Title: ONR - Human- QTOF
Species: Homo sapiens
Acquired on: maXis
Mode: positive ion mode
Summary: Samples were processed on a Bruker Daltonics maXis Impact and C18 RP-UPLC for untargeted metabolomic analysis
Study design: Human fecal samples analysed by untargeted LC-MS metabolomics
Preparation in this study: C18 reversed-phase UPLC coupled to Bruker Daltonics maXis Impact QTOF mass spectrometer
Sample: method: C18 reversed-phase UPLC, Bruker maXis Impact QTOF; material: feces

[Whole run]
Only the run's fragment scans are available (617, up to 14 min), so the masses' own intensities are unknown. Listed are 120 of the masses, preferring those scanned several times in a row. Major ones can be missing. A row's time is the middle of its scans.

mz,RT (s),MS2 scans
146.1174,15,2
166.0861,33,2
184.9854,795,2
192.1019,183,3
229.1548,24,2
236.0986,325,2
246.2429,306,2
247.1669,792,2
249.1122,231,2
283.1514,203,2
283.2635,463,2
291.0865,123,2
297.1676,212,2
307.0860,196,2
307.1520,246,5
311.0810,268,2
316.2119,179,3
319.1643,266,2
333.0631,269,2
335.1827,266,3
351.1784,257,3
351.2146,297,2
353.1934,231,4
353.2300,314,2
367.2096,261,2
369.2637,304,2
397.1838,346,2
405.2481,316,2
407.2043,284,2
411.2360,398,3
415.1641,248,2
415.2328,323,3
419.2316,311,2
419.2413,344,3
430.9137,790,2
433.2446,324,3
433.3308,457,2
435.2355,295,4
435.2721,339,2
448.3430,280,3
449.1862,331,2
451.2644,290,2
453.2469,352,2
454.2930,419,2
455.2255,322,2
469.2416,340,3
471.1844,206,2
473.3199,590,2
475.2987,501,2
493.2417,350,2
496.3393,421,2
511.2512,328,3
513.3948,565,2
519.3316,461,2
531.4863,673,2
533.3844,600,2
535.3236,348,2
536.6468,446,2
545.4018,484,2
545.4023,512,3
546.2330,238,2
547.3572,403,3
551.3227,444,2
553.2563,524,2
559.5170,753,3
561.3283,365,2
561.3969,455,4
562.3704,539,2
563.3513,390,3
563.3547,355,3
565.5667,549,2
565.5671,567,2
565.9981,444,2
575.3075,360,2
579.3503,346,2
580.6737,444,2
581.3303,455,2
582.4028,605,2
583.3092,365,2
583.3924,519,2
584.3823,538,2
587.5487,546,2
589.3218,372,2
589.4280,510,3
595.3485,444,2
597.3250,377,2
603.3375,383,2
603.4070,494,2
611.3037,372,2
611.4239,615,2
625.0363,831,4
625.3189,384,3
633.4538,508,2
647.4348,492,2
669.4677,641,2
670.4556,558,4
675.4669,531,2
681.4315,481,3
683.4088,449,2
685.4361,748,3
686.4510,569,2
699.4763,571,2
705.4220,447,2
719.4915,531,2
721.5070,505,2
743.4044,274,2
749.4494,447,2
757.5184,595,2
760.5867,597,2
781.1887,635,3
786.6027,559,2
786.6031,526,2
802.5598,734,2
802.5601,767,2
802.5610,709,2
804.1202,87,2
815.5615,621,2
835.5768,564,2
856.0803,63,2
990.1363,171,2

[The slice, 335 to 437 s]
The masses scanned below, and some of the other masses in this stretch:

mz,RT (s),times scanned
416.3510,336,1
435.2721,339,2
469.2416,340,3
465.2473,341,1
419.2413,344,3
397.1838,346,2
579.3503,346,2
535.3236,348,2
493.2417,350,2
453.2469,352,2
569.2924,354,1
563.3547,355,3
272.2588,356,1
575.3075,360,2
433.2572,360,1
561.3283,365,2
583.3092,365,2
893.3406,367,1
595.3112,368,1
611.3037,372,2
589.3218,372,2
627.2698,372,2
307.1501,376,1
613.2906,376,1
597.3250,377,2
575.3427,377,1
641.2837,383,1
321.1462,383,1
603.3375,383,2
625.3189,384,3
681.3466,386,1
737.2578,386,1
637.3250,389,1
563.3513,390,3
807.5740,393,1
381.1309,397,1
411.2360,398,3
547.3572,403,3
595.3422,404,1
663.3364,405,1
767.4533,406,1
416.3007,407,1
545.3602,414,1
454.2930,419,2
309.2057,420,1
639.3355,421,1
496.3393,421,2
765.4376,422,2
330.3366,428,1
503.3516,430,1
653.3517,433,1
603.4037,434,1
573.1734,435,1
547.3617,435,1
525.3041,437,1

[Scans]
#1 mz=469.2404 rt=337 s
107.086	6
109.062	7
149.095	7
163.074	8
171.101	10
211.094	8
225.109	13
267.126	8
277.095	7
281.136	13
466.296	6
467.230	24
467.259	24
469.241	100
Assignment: Ion formula C22H38NaO9+; adduct and structure open. A better scan would help confirm this.

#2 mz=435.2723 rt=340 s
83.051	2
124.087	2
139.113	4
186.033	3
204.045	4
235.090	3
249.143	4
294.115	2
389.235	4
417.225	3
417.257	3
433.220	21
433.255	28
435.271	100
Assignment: Low-mass fragments fit 124.087 C6H10N3+.

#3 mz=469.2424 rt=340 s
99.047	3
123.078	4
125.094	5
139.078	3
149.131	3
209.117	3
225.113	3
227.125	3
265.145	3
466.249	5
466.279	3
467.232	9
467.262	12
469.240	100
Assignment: Ion formula C22H38NaO9+; adduct and structure open. A better scan would help confirm this.

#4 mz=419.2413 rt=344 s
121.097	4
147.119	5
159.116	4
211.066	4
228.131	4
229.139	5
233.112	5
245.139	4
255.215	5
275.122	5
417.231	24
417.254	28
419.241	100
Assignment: Tentative composition C22H36NaO6+. A better scan would help confirm this.

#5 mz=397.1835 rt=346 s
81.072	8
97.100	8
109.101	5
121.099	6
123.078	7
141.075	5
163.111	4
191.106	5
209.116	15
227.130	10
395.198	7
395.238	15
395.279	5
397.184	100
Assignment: Low-mass fragments fit 109.101 C8H13+.

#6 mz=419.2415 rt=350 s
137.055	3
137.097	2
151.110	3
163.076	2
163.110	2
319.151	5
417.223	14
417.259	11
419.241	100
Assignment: Tentative composition C22H36NaO6+. A better scan would help confirm this.

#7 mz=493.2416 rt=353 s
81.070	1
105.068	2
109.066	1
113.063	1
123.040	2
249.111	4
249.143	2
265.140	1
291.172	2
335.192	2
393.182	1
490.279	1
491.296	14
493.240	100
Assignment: Ion formula C24H38NaO9+; adduct and structure open. This ion alone may not settle the call.

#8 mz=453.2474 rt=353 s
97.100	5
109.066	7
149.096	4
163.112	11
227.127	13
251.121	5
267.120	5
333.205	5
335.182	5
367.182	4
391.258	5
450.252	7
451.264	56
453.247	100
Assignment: Low-mass fragments fit 163.112 C11H15O+, 149.096 C10H13O+.

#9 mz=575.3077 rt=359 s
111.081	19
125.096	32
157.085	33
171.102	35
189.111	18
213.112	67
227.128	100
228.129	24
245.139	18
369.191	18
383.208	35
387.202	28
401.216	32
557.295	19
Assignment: Tentative composition C28H47O12+.
Annotated peaks: 557.295: C28H45O11+ (H2O lost); 401.216: C20H33O8+; 387.202: C19H31O8+; 369.191: C19H29O7+; 245.139: C12H21O5+; 227.128: C12H19O4+; 213.112: C11H17O4+; 189.111: C9H17O4+; 171.102: C9H15O3+; 157.085: C8H13O3+; 125.096: C8H13O+; 111.081: C7H11O+

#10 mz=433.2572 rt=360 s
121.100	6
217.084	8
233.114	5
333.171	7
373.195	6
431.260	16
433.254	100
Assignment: Tentative composition C23H38NaO6+. A better scan would help confirm this.

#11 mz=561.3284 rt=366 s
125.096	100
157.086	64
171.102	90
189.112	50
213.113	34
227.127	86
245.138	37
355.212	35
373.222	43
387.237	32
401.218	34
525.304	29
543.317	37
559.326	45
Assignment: Tentative composition C28H49O11+.
Annotated peaks: 543.317: C28H47O10+ (H2O lost); 525.304: C28H45O9+ (2 H2O lost); 387.237: C20H35O7+; 373.222: C19H33O7+; 355.212: C19H31O6+; 245.138: C12H21O5+; 227.127: C12H19O4+; 213.113: C11H17O4+; 189.112: C9H17O4+; 171.102: C9H15O3+; 157.086: C8H13O3+; 125.096: C8H13O+

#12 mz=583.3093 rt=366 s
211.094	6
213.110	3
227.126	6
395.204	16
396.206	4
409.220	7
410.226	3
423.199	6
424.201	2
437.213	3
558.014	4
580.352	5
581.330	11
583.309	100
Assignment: Tentative composition C28H48NaO11+.
Annotated peaks: 583.309: C28H48NaO11+ precursor; 437.213: C21H34NaO8+; 423.199: C20H32NaO8+; 395.204: C19H32NaO7+; 213.110: C9H18NaO4+; 211.094: C9H16NaO4+

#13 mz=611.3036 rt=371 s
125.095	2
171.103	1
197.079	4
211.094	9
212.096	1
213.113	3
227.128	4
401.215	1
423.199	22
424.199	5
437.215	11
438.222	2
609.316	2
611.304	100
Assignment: Tentative composition C29H48NaO12+.
Annotated peaks: 611.304: C29H48NaO12+ precursor; 227.128: C12H19O4+; 211.094: C9H16NaO4+; 197.079: C8H14NaO4+; 125.095: C8H13O+

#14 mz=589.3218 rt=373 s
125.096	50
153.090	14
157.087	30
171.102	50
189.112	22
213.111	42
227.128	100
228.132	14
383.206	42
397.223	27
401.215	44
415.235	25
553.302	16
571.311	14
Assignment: Tentative composition C29H49O12+.
Annotated peaks: 571.311: C29H47O11+ (H2O lost); 553.302: C29H45O10+ (2 H2O lost); 401.215: C20H33O8+; 397.223: C21H33O7+; 383.206: C20H31O7+; 227.128: C12H19O4+; 189.112: C9H17O4+; 171.102: C9H15O3+; 157.087: C8H13O3+; 153.090: C9H13O2+; 125.096: C8H13O+

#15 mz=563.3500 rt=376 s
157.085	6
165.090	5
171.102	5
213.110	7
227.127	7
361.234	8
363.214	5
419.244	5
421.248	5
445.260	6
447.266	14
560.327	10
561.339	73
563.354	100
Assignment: Low-mass fragments fit 171.102 C9H15O3+.

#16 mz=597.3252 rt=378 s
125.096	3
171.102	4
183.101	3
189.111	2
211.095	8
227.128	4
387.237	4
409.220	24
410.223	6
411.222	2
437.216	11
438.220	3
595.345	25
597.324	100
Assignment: Ion formula C29H50NaO11+; adduct and structure open. Confidence 0.98.
Annotated peaks: 597.324: C29H50NaO11+ precursor; 387.237: C20H35O7+; 227.128: C12H19O4+; 211.095: C9H16NaO4+; 183.101: C10H15O3+; 171.102: C9H15O3+; 125.096: C8H13O+

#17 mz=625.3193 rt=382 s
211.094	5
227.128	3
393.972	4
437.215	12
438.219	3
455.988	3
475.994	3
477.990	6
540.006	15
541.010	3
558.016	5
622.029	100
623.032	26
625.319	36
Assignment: Tentative composition C30H50NaO12+. A better scan would help confirm this. Some main peaks are unassigned, so the spectrum may be mixed.

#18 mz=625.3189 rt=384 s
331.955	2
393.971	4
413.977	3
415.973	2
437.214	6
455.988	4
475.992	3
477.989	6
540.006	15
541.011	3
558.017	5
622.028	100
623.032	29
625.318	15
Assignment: Tentative composition C30H50NaO12+. A better scan would help confirm this. Some main peaks are unassigned, so the spectrum may be mixed.

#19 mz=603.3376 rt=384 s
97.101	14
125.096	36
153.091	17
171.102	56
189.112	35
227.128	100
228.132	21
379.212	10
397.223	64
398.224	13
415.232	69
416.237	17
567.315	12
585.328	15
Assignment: Tentative composition C30H51O12+.
Annotated peaks: 585.328: C30H49O11+ (H2O lost); 567.315: C30H47O10+ (2 H2O lost); 415.232: C21H35O8+; 397.223: C21H33O7+; 379.212: C21H31O6+; 227.128: C12H19O4+; 189.112: C9H17O4+; 171.102: C9H15O3+; 153.091: C9H13O2+; 125.096: C8H13O+; 97.101: C7H13+

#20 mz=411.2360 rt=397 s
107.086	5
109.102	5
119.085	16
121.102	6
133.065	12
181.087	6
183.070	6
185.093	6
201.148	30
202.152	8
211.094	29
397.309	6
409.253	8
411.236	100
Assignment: Tentative composition C20H36NaO7+.
Annotated peaks: 411.236: C20H36NaO7+ precursor; 211.094: C9H16NaO4+; 201.148: C11H21O3+; 133.065: C9H9O+; 121.102: C9H13+; 119.085: C9H11+; 109.102: C8H13+; 107.086: C8H11+

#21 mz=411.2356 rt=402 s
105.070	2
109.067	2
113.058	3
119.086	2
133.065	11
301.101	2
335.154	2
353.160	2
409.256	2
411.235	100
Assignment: Tentative composition C20H36NaO7+.
Annotated peaks: 411.235: C20H36NaO7+ precursor; 133.065: C9H9O+; 119.086: C9H11+; 113.058: C4H10NaO2+; 105.070: C8H9+

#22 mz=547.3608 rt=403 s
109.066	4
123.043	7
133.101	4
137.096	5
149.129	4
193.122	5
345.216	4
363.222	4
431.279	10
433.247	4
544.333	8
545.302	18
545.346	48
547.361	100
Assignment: Low-mass fragments fit 149.129 C6H17N2O2+, 137.096 C9H13O+, 133.101 C10H13+.

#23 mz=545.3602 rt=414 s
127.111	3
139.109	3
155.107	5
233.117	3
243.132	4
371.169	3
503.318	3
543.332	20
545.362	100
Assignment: Low-mass fragments fit 155.107 C9H15O2+, 127.111 C8H15O+.

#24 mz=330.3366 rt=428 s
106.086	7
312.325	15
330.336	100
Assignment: Ion formula C20H44NO2+; adduct and structure open. Confidence 1.00.
Annotated peaks: 330.336: C20H44NO2+ precursor; 312.325: C20H42NO+ (H2O lost)

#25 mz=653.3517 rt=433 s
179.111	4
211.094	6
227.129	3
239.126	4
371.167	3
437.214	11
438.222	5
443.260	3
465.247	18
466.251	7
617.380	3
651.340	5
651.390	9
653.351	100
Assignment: Tentative composition C32H54NaO12+. Confidence 0.55.
Annotated peaks: 653.351: C32H54NaO12+ precursor; 443.260: C21H40NaO8+; 438.222: C21H35NaO8+•; 437.214: C21H34NaO8+; 371.167: C16H28NaO8+; 239.126: C11H20NaO4+; 211.094: C9H16NaO4+

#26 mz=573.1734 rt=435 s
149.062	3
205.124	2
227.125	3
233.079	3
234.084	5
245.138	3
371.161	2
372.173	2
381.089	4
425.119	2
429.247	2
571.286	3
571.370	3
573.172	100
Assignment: Tentative composition C30H30NaO10+. A better scan would help confirm this.

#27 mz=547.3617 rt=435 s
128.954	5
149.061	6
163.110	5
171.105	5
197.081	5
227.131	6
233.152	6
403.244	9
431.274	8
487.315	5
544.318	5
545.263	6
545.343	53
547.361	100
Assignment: Tentative composition C30H52NaO7+.

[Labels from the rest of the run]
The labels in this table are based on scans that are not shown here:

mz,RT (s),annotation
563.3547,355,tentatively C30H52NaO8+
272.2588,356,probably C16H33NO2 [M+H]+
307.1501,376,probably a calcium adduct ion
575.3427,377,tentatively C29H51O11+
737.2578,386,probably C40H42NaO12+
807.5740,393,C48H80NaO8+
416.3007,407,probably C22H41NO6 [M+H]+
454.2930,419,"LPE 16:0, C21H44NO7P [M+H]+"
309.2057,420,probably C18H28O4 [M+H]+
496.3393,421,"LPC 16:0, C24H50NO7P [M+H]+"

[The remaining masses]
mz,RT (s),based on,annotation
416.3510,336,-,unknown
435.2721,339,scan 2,unknown
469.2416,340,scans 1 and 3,probably C22H38NaO9+
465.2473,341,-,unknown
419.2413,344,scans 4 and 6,tentatively C22H36NaO6+
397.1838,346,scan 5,unknown
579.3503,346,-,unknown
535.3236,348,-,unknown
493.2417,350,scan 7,probably C24H38NaO9+
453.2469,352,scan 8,unknown
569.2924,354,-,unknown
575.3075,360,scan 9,tentatively C28H47O12+
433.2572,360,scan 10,tentatively C23H38NaO6+
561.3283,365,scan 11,tentatively C28H49O11+
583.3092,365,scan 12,tentatively C28H48NaO11+
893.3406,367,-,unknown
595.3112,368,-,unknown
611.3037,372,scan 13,tentatively C29H48NaO12+
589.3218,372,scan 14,tentatively C29H49O12+
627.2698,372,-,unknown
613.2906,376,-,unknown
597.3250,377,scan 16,C29H50NaO11+
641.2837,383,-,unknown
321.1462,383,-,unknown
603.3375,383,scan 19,tentatively C30H51O12+
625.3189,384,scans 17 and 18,tentatively C30H50NaO12+ (the spectrum may be mixed)
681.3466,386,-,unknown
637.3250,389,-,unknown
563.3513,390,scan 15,unknown
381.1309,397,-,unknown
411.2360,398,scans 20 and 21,tentatively C20H36NaO7+
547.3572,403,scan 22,unknown
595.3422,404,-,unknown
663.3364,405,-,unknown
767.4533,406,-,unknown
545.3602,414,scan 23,unknown
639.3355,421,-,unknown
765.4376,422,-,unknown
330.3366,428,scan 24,C20H44NO2+
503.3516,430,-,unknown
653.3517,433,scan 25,tentatively C32H54NaO12+
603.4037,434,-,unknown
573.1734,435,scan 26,tentatively C30H30NaO10+
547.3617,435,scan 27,tentatively C30H52NaO7+
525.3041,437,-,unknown